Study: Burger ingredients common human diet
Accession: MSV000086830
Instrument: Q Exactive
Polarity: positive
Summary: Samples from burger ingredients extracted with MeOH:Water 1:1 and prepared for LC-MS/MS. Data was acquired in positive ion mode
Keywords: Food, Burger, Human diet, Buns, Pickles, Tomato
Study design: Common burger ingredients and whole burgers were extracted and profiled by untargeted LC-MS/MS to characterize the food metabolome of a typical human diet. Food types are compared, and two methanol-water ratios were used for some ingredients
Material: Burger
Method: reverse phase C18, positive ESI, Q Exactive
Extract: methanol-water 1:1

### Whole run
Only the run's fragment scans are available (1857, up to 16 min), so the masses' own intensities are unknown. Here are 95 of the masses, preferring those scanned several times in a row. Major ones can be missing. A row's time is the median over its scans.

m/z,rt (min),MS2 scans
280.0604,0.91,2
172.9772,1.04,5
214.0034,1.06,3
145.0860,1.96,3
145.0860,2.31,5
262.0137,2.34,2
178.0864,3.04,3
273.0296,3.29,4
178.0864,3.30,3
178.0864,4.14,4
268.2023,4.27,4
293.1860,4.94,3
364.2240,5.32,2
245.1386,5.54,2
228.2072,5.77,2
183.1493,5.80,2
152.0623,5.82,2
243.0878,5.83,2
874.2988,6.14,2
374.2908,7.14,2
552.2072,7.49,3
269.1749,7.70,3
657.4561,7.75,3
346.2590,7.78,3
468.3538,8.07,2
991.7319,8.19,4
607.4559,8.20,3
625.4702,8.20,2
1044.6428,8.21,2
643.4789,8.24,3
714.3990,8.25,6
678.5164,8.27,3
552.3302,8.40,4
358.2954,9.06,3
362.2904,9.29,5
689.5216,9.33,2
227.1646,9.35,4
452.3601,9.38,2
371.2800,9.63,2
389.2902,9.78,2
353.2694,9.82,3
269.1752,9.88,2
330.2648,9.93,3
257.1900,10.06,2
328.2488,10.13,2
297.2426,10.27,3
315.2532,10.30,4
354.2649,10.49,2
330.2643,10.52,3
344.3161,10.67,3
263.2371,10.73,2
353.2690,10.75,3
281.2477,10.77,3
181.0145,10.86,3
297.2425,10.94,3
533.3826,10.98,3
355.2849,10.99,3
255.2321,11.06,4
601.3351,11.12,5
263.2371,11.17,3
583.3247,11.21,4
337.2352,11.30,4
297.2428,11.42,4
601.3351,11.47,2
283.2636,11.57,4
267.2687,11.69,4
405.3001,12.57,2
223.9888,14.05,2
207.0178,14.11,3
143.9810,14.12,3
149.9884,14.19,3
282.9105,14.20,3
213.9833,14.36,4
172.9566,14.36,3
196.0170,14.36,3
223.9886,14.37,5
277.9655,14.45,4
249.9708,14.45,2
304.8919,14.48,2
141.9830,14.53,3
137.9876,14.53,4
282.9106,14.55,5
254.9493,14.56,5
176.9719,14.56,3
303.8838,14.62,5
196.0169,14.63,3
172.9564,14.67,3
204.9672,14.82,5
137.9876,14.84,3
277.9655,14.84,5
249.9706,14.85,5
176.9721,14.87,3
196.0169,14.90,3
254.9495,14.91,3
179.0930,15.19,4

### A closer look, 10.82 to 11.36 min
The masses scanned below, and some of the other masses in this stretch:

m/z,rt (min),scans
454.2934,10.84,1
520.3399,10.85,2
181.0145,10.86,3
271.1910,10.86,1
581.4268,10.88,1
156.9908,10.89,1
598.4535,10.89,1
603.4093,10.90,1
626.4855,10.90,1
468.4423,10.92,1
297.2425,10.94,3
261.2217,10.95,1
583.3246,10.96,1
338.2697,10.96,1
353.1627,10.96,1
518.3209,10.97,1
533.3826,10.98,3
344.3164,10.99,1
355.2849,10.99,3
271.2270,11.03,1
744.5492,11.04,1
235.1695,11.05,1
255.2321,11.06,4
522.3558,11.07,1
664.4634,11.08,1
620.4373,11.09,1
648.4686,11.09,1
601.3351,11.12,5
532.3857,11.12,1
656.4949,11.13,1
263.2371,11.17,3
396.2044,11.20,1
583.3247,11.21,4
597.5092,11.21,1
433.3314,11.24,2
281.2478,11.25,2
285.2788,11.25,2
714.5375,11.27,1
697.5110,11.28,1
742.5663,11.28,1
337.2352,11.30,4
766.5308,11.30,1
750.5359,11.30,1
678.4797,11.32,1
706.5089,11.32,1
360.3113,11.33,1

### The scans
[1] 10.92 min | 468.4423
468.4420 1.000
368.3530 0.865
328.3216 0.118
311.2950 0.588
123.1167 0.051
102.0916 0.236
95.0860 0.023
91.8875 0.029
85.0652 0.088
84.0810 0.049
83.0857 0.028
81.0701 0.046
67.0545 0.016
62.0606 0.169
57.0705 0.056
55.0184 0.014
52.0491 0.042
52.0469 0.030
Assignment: [M+H]+ of C29H57NO3; probably CCCCCCCCCCCCCCCCCC(=O)OCCN1C(C)(C)CC(O)CC1(C)C or a near isomer.
Assigned peaks: 57.0705: C4H9+; 62.0606: C2H8NO+; 81.0701: C6H9+; 84.0810: C5H10N+; 85.0652: C5H9O+; 102.0916: C5H12NO+; 123.1167: C9H15+; 311.2950: C20H39O2+; 328.3216: C20H42NO2+; 368.3530: C23H46NO2+; 468.4420: precursor

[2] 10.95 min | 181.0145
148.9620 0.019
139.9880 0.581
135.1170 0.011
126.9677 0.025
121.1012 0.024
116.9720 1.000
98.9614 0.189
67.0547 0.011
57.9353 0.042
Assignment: Reads as inorganic or metal-containing ion.

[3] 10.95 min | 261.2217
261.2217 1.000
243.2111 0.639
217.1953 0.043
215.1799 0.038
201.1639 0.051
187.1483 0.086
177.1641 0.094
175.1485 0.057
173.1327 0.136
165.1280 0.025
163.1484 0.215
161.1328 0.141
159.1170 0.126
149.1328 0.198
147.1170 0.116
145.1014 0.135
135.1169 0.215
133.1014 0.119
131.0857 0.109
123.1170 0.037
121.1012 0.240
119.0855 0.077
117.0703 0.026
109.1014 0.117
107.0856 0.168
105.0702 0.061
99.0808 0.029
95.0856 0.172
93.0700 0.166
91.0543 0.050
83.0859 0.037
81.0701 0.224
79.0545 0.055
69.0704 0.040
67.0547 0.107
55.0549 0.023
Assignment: A weak lead: FA 18:3, C18H30O2, [M+H-H2O]+.
Assigned peaks: 67.0547: C5H7+; 69.0704: C5H9+; 79.0545: C6H7+; 81.0701: C6H9+; 83.0859: C6H11+; 91.0543: C7H7+; 93.0700: C7H9+; 95.0856: C7H11+; 99.0808: C6H11O+; 105.0702: C8H9+; 107.0856: C8H11+; 109.1014: C8H13+; 117.0703: C9H9+; 119.0855: C9H11+; 121.1012: C9H13+; 123.1170: C9H15+; 131.0857: C10H11+; 133.1014: C10H13+; 135.1169: C10H15+; 145.1014: C11H13+; 147.1170: C11H15+; 149.1328: C11H17+; 159.1170: C12H15+; 161.1328: C12H17+; 163.1484: C12H19+ loss of C6H10O; 173.1327: C13H17+ loss of C5H12O; 175.1485: C13H19+ loss of C5H10O; 177.1641: C13H21+ loss of C5H8O; 187.1483: C14H19+ loss of C4H10O; 201.1639: C15H21+ loss of C3H8O; 215.1799: C16H23+ loss of C2H6O; 217.1953: C16H25+ loss of C2H4O; 243.2111: C18H27+ loss of H2O; 261.2217: precursor

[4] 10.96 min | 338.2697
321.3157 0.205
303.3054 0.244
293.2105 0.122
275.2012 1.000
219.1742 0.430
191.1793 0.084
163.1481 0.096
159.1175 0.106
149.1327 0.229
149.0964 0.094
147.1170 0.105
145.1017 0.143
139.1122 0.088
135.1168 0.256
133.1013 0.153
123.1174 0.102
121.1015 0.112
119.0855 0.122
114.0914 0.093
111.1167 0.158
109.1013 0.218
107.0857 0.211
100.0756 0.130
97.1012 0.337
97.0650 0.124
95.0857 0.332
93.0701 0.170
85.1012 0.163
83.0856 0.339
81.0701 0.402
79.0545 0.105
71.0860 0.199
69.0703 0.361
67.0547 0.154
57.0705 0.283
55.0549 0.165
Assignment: Best ion formula, uncertain: C20H36NO3+. A better scan would help confirm this.
Assigned peaks: 55.0549: C4H7+; 57.0705: C4H9+; 67.0547: C5H7+; 69.0703: C5H9+; 71.0860: C5H11+; 79.0545: C6H7+; 81.0701: C6H9+; 83.0856: C6H11+; 85.1012: C6H13+; 93.0701: C7H9+; 95.0857: C7H11+; 97.0650: C6H9O+; 97.1012: C7H13+; 100.0756: C5H10NO+; 107.0857: C8H11+; 109.1013: C8H13+; 111.1167: C8H15+; 114.0914: C6H12NO+; 119.0855: C9H11+; 121.1015: C9H13+; 123.1174: C9H15+; 133.1013: C10H13+; 135.1168: C10H15+; 139.1122: C9H15O+; 145.1017: C11H13+; 147.1170: C11H15+; 149.0964: C10H13O+; 149.1327: C11H17+; 159.1175: C12H15+; 163.1481: C12H19+; 191.1793: C14H23+; 219.1742: C15H23O+; 275.2012: C18H27O2+

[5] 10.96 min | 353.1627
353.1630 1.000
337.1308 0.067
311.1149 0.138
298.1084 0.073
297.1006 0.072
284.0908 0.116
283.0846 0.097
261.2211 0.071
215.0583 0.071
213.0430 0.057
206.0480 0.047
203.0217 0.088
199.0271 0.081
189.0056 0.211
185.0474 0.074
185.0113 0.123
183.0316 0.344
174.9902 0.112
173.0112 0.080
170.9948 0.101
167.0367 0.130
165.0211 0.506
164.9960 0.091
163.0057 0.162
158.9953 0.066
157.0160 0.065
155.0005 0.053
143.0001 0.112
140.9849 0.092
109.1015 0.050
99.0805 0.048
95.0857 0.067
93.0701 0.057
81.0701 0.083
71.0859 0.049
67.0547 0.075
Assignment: Reads as metal adduct ion.

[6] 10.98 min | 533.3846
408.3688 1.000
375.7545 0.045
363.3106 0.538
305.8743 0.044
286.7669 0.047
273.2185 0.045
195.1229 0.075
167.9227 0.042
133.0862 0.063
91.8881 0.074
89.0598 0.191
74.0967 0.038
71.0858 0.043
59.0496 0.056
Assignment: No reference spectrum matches. Formula: undetermined. By mass alone: 133.0862 C6H13O3+, 89.0598 C4H9O2+, 59.0496 C3H7O+. Commonly read as 89.0598 (polyethylene glycol unit), though other structures fit.

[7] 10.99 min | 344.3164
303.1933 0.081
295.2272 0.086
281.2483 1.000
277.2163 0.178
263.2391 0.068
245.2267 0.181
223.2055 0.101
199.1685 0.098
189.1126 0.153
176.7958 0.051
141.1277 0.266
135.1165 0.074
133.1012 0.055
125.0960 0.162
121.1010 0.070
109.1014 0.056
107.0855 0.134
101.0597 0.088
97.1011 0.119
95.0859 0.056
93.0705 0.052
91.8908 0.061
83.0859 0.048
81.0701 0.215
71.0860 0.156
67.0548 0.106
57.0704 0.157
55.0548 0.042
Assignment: C20H42NO3+; most likely C20H38O3 as [M+NH4]+. No structure assigned.
Assigned peaks: 55.0548: C4H7+; 57.0704: C4H9+; 67.0548: C5H7+; 71.0860: C5H11+; 81.0701: C6H9+; 83.0859: C6H11+; 93.0705: C7H9+; 95.0859: C7H11+; 97.1011: C7H13+; 101.0597: C5H9O2+; 107.0855: C8H11+; 109.1014: C8H13+; 121.1010: C9H13+; 125.0960: C8H13O+; 133.1012: C10H13+; 135.1165: C10H15+; 141.1277: C9H17O+; 245.2267: C18H29+; 281.2483: C18H33O2+

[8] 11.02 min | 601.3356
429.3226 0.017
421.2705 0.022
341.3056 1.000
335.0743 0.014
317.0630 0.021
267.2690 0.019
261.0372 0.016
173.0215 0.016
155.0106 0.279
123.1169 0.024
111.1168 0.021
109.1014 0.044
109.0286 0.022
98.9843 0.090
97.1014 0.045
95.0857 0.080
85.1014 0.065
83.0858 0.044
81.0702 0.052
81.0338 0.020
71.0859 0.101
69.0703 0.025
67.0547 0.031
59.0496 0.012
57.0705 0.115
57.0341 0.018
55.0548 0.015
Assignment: Probably LPI 18:0, C27H53O12P, as [M+H]+.
Assigned peaks: 57.0705: C4H9+; 71.0859: C5H11+; 81.0702: C6H9+; 83.0858: C6H11+; 85.1014: C6H13+; 95.0857: C7H11+; 97.1014: C7H13+; 98.9843: H4O4P+; 109.1014: C8H13+; 155.0106: C3H8O5P+; 341.3056: C21H41O3+

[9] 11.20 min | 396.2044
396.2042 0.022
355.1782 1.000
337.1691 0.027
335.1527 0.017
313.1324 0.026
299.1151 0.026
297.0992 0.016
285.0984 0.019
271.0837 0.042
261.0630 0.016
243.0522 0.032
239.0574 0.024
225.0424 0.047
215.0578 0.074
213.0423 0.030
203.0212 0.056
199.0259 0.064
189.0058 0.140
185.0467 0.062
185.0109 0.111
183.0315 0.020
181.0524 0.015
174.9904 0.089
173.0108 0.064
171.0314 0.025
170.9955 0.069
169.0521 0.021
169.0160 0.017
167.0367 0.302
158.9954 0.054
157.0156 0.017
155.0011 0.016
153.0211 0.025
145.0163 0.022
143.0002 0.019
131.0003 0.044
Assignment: Reads as metal adduct ion.

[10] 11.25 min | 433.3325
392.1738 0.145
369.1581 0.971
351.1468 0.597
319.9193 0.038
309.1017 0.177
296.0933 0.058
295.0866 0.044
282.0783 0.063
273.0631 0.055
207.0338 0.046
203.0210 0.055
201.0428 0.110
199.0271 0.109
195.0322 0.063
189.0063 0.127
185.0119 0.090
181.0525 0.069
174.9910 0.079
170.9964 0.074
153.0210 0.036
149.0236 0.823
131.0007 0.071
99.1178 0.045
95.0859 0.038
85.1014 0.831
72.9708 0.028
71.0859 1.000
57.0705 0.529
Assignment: C27H45O4+; most likely C27H44O4 as [M+H]+. No structure assigned. Likely class: Benzene and substituted derivatives.
Possible structures for C27H44O4 [M+H]+ (probability): 2-O-decyl 1-O-nonyl benzene-1,2-dicarboxylate, CCCCCCCCCCOC(=O)c1ccccc1C(=O)OCCCCCCCCC, p=0.26; CC(C)CCCCCCCOC(=O)c1ccccc1C(=O)OCCCCCCC(C)C, p=0.15; 1-O-decyl 2-O-(7-methyloctyl) benzene-1,2-dicarboxylate, CCCCCCCCCCOC(=O)c1ccccc1C(=O)OCCCCCCC(C)C, p=0.03; 2-O-(8-methylnonyl) 1-O-nonyl benzene-1,2-dicarboxylate, CCCCCCCCCOC(=O)c1ccccc1C(=O)OCCCCCCCC(C)C, p=0.03; not listed, p=0.53
Assigned peaks: 57.0705: C4H9+; 71.0859: C5H11+; 85.1014: C6H13+; 99.1178: C7H15+; 149.0236: C8H5O3+

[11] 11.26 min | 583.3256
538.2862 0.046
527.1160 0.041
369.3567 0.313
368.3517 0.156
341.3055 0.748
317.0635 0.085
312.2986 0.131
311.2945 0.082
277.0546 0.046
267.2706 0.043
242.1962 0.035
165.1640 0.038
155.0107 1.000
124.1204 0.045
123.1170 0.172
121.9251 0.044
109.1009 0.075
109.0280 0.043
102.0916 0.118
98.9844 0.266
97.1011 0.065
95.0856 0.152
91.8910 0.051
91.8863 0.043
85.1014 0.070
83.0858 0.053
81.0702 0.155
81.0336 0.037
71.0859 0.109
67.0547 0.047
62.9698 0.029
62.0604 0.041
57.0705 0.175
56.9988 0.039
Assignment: A weak lead: LPI 18:0, C27H53O12P, [M+H-H2O]+.
Assigned peaks: 57.0705: C4H9+; 67.0547: C5H7+; 71.0859: C5H11+; 81.0702: C6H9+; 83.0858: C6H11+; 85.1014: C6H13+; 95.0856: C7H11+; 97.1011: C7H13+; 98.9844: H4O4P+; 109.0280: C6H5O2+; 109.1009: C8H13+; 123.1170: C9H15+; 155.0107: C3H8O5P+; 311.2945: C20H39O2+; 317.0635: C9H18O10P+; 341.3055: C21H41O3+

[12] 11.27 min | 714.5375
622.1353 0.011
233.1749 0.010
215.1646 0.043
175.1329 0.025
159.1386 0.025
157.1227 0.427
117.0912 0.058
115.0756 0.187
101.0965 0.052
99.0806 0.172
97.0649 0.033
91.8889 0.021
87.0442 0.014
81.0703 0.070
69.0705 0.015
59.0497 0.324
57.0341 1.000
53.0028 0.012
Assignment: Best ion formula, uncertain: C36H76NO12+.
Possible structures for C36H72O12 [M+NH4]+ (probability): C=CCOCC(C)OCC(C)OCC(C)OCC(C)OCC(C)OCC(C)OCC(C)OCC(C)OCC(C)OCC(C)OCC(C)O (in silico), p=0.14; not listed, p=0.86
Assigned peaks: 57.0341: C3H5O+; 59.0497: C3H7O+; 81.0703: C6H9+; 99.0806: C6H11O+; 101.0965: C6H13O+; 115.0756: C6H11O2+; 117.0912: C6H13O2+; 157.1227: C9H17O2+; 215.1646: C12H23O3+

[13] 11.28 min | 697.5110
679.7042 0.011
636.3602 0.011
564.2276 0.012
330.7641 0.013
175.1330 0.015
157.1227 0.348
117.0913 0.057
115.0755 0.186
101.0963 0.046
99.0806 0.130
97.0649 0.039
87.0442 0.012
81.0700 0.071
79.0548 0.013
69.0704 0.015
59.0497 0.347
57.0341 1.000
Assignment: Best ion formula, uncertain: C36H73O12+.
Possible structures (probability): PPG (12), CC(O)COC(C)COC(C)COC(C)COC(C)COC(C)COC(C)COC(C)COC(C)COC(C)COC(C)COC(C)CO as [M+H-H2O]+, p=0.11; C=CCOCC(C)OCC(C)OCC(C)OCC(C)OCC(C)OCC(C)OCC(C)OCC(C)OCC(C)OCC(C)OCC(C)O as [M+H]+ (in silico), p=0.06; C=CCOC(C)COC(C)COC(C)COC(C)COC(C)COC(C)COC(C)COC(C)COC(C)COC(C)COC(C)CO as [M+H]+ (in silico), p=0.05; C=CCOCC(C)OCC(C)OCC(C)OCC(C)OCC(C)O as [2M+H]+, p=0.05; not listed, p=0.73
Assigned peaks: 57.0341: C3H5O+; 59.0497: C3H7O+; 81.0700: C6H9+; 99.0806: C6H11O+; 101.0963: C6H13O+; 115.0755: C6H11O2+; 117.0913: C6H13O2+; 157.1227: C9H17O2+

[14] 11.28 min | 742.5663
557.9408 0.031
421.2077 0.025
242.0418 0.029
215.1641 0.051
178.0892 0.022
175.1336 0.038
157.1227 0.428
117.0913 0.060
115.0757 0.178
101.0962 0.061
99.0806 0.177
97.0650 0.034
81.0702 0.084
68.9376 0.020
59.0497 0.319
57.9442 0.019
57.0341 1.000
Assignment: Best ion formula, uncertain: C38H80NO12+.
Possible structures for C38H76O12 [M+NH4]+ (probability): C=CCOC(C)COC(C)COC(C)COC(C)COC(C)COC(C)COC(C)COC(C)COC(C)COC(C)COC(C)COCC (in silico), p=0.14; not listed, p=0.86
Assigned peaks: 57.0341: C3H5O+; 59.0497: C3H7O+; 81.0702: C6H9+; 99.0806: C6H11O+; 101.0962: C6H13O+; 115.0757: C6H11O2+; 117.0913: C6H13O2+; 157.1227: C9H17O2+; 215.1641: C12H23O3+

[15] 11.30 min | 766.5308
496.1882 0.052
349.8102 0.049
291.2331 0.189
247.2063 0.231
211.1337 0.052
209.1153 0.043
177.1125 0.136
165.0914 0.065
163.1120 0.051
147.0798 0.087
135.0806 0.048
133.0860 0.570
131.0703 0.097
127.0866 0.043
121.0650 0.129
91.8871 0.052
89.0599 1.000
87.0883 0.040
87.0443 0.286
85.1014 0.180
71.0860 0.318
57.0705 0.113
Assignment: [M+NH4]+ of C39H72O13; a weak lead is CCCCCCCCCc1ccc(OCCOCCOCCOCCOCCOCCOCCOCCOCCOCCOCCOCCO)cc1 or something close to it. Likely class: Phenol ethers.
Possible structures for C39H72O13 [M+NH4]+ (probability): CCCCCCCCCc1ccc(OCCOCCOCCOCCOCCOCCOCCOCCOCCOCCOCCOCCO)cc1, p=0.34; CCCCCCC(C)(C)c1ccc(OCCOCCOCCOCCOCCOCCOCCOCCOCCOCCOCCOCCO)cc1, p=0.10; CCC(C)CCC(CC)c1ccc(OCCOCCOCCOCCOCCOCCOCCOCCOCCOCCOCCOCCO)cc1, p=0.06; CCCCC(CCCC)c1ccc(OCCOCCOCCOCCOCCOCCOCCOCCOCCOCCOCCOCCO)cc1, p=0.03; not listed, p=0.47
Assigned peaks: 57.0705: C4H9+; 71.0860: C5H11+; 85.1014: C6H13+; 87.0443: C4H7O2+; 89.0599: C4H9O2+; 121.0650: C8H9O+; 131.0703: C6H11O3+; 133.0860: C6H13O3+; 135.0806: C9H11O+; 147.0798: C10H11O+; 163.1120: C11H15O+; 165.0914: C10H13O2+; 177.1125: C8H17O4+; 211.1337: C12H19O3+; 247.2063: C17H27O+; 291.2331: C19H31O2+

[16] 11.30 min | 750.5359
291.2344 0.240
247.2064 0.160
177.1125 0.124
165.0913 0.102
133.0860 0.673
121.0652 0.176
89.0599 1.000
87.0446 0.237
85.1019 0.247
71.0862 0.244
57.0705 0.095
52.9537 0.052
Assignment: Best ion formula, uncertain: C39H76NO12+.
Possible structures for C39H72O12 [M+NH4]+ (probability): CCCCCCCCCc1ccc(OCCOCCOCCOCCOCCOCCOCCOCCOCCOCCOCCOCC)cc1, p=0.13; not listed, p=0.87
Assigned peaks: 57.0705: C4H9+; 71.0862: C5H11+; 85.1019: C6H13+; 87.0446: C4H7O2+; 89.0599: C4H9O2+; 121.0652: C8H9O+; 133.0860: C6H13O3+; 165.0913: C10H13O2+; 177.1125: C8H17O4+; 247.2064: C17H27O+

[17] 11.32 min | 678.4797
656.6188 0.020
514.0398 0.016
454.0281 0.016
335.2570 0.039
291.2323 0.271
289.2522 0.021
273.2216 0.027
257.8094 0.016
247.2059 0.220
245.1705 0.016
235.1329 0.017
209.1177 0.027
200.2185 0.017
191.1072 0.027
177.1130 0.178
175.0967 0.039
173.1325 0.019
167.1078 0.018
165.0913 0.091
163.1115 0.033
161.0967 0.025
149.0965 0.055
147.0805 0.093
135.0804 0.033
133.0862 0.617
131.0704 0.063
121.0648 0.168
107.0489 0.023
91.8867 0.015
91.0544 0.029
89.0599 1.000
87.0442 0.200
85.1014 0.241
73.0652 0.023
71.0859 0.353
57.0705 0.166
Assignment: C35H68NO11+; most likely C35H64O11 as [M+NH4]+. No structure assigned. Likely class: Phenol ethers.
Possible structures for C35H64O11 [M+NH4]+ (probability): CCCCCCCCCc1ccc(OCCOCCOCCOCCOCCOCCOCCOCCOCCOCCO)cc1, p=0.29; CCCCCCC(C)(C)c1ccc(OCCOCCOCCOCCOCCOCCOCCOCCOCCOCCO)cc1, p=0.14; CC(C)C(C)CC(C)(C)c1ccc(OCCOCCOCCOCCOCCOCCOCCOCCOCCOCCO)cc1, p=0.06; CC(C)CCCCCCc1ccc(OCCOCCOCCOCCOCCOCCOCCOCCOCCOCCO)cc1, p=0.03; not listed, p=0.48
Assigned peaks: 57.0705: C4H9+; 71.0859: C5H11+; 85.1014: C6H13+; 87.0442: C4H7O2+; 89.0599: C4H9O2+; 121.0648: C8H9O+; 131.0704: C6H11O3+; 133.0862: C6H13O3+; 147.0805: C10H11O+; 149.0965: C10H13O+; 165.0913: C10H13O2+; 177.1130: C8H17O4+; 247.2059: C17H27O+; 291.2323: C19H31O2+

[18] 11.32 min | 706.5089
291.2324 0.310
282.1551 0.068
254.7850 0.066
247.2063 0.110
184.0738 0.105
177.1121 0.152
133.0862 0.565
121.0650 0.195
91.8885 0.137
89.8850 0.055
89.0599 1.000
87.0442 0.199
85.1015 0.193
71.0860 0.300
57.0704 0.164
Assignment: [M+NH4]+ of C37H68O11; a weak lead is CCCCCCCCCc1ccc(OCCOCCOCCOCCOCCOCCOCCOCCOCCOCCOCC)cc1 or something close to it.
Possible structures for C37H68O11 [M+NH4]+ (probability): CCCCCCCCCc1ccc(OCCOCCOCCOCCOCCOCCOCCOCCOCCOCCOCC)cc1, p=0.23; CCCCCCCCCCCc1ccc(OCCOCCOCCOCCOCCOCCOCCOCCOCCOCCO)cc1 (in silico), p=0.04; not listed, p=0.73
Assigned peaks: 57.0704: C4H9+; 71.0860: C5H11+; 85.1015: C6H13+; 87.0442: C4H7O2+; 121.0650: C8H9O+; 247.2063: C17H27O+; 282.1551: C11H24NO7+; 291.2324: C19H31O2+

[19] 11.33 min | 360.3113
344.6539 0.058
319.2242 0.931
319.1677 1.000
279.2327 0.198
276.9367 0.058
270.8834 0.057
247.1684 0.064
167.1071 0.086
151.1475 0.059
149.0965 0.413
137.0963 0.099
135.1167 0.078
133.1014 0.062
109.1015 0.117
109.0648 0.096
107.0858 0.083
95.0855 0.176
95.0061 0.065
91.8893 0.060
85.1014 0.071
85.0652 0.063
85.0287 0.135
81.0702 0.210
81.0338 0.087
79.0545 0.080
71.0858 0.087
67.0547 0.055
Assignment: Best ion formula, uncertain: C20H42NO4+. This ion alone may not settle the call. Much of the strong signal is not assigned to this ion.

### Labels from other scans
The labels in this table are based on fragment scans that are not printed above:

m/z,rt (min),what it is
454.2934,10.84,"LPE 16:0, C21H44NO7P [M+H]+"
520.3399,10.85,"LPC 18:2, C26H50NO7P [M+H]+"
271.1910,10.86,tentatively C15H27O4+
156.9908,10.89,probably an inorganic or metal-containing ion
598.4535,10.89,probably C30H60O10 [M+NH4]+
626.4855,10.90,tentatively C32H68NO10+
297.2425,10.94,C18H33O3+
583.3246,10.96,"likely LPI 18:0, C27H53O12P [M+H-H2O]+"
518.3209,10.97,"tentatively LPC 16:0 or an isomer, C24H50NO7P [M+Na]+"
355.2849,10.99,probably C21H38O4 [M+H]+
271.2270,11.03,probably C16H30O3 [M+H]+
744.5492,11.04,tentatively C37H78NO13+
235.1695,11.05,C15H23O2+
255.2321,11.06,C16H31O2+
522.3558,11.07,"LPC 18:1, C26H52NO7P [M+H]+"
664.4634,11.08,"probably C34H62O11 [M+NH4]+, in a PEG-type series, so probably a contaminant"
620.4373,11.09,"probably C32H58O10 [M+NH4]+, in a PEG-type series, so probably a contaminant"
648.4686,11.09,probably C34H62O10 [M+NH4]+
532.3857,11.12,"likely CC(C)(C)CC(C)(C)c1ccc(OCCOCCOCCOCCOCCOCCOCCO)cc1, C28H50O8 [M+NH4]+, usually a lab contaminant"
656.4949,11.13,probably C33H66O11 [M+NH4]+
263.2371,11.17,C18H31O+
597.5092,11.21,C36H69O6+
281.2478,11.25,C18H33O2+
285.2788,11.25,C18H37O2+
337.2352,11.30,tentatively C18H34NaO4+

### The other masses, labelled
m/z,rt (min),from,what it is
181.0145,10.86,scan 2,probably an inorganic or metal-containing ion
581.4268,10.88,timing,probably [M+H]+ of the molecule that gives 598.4535 (C30H60O10)
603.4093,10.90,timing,probably [M+Na]+ of the molecule that gives 598.4535 (C30H60O10)
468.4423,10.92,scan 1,"likely CCCCCCCCCCCCCCCCCC(=O)OCCN1C(C)(C)CC(O)CC1(C)C or an isomer, C29H57NO3 [M+H]+, usually a lab contaminant"
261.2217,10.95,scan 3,"tentatively FA 18:3, C18H30O2 [M+H-H2O]+"
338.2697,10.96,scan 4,tentatively C20H36NO3+
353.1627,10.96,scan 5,probably a metal adduct ion
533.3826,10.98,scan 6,unlabelled
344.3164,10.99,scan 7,probably C20H38O3 [M+NH4]+
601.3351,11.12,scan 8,"likely LPI 18:0, C27H53O12P [M+H]+"
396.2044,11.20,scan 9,probably a metal adduct ion
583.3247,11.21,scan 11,"tentatively LPI 18:0, C27H53O12P [M+H-H2O]+"
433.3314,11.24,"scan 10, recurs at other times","probably C27H44O4 [M+H]+ (perhaps background, or a peak's tail)"
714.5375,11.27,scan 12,tentatively C36H76NO12+
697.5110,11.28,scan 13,tentatively C36H73O12+
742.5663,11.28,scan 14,tentatively C38H80NO12+
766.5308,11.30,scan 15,"tentatively CCCCCCCCCc1ccc(OCCOCCOCCOCCOCCOCCOCCOCCOCCOCCOCCOCCO)cc1 or an isomer, C39H72O13 [M+NH4]+, usually a lab contaminant"
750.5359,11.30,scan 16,tentatively C39H76NO12+
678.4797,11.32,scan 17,probably C35H64O11 [M+NH4]+
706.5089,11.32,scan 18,"tentatively CCCCCCCCCc1ccc(OCCOCCOCCOCCOCCOCCOCCOCCOCCOCCOCC)cc1 or an isomer, C37H68O11 [M+NH4]+, usually a lab contaminant"
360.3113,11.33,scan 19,tentatively C20H42NO4+ (the spectrum may be mixed)

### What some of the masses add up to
- At 10.89 min, 3 masses probably come from one molecule, C30H60O10: 598.4535 [M+NH4]+, 581.4268 [M+H]+ and 603.4093 [M+Na]+.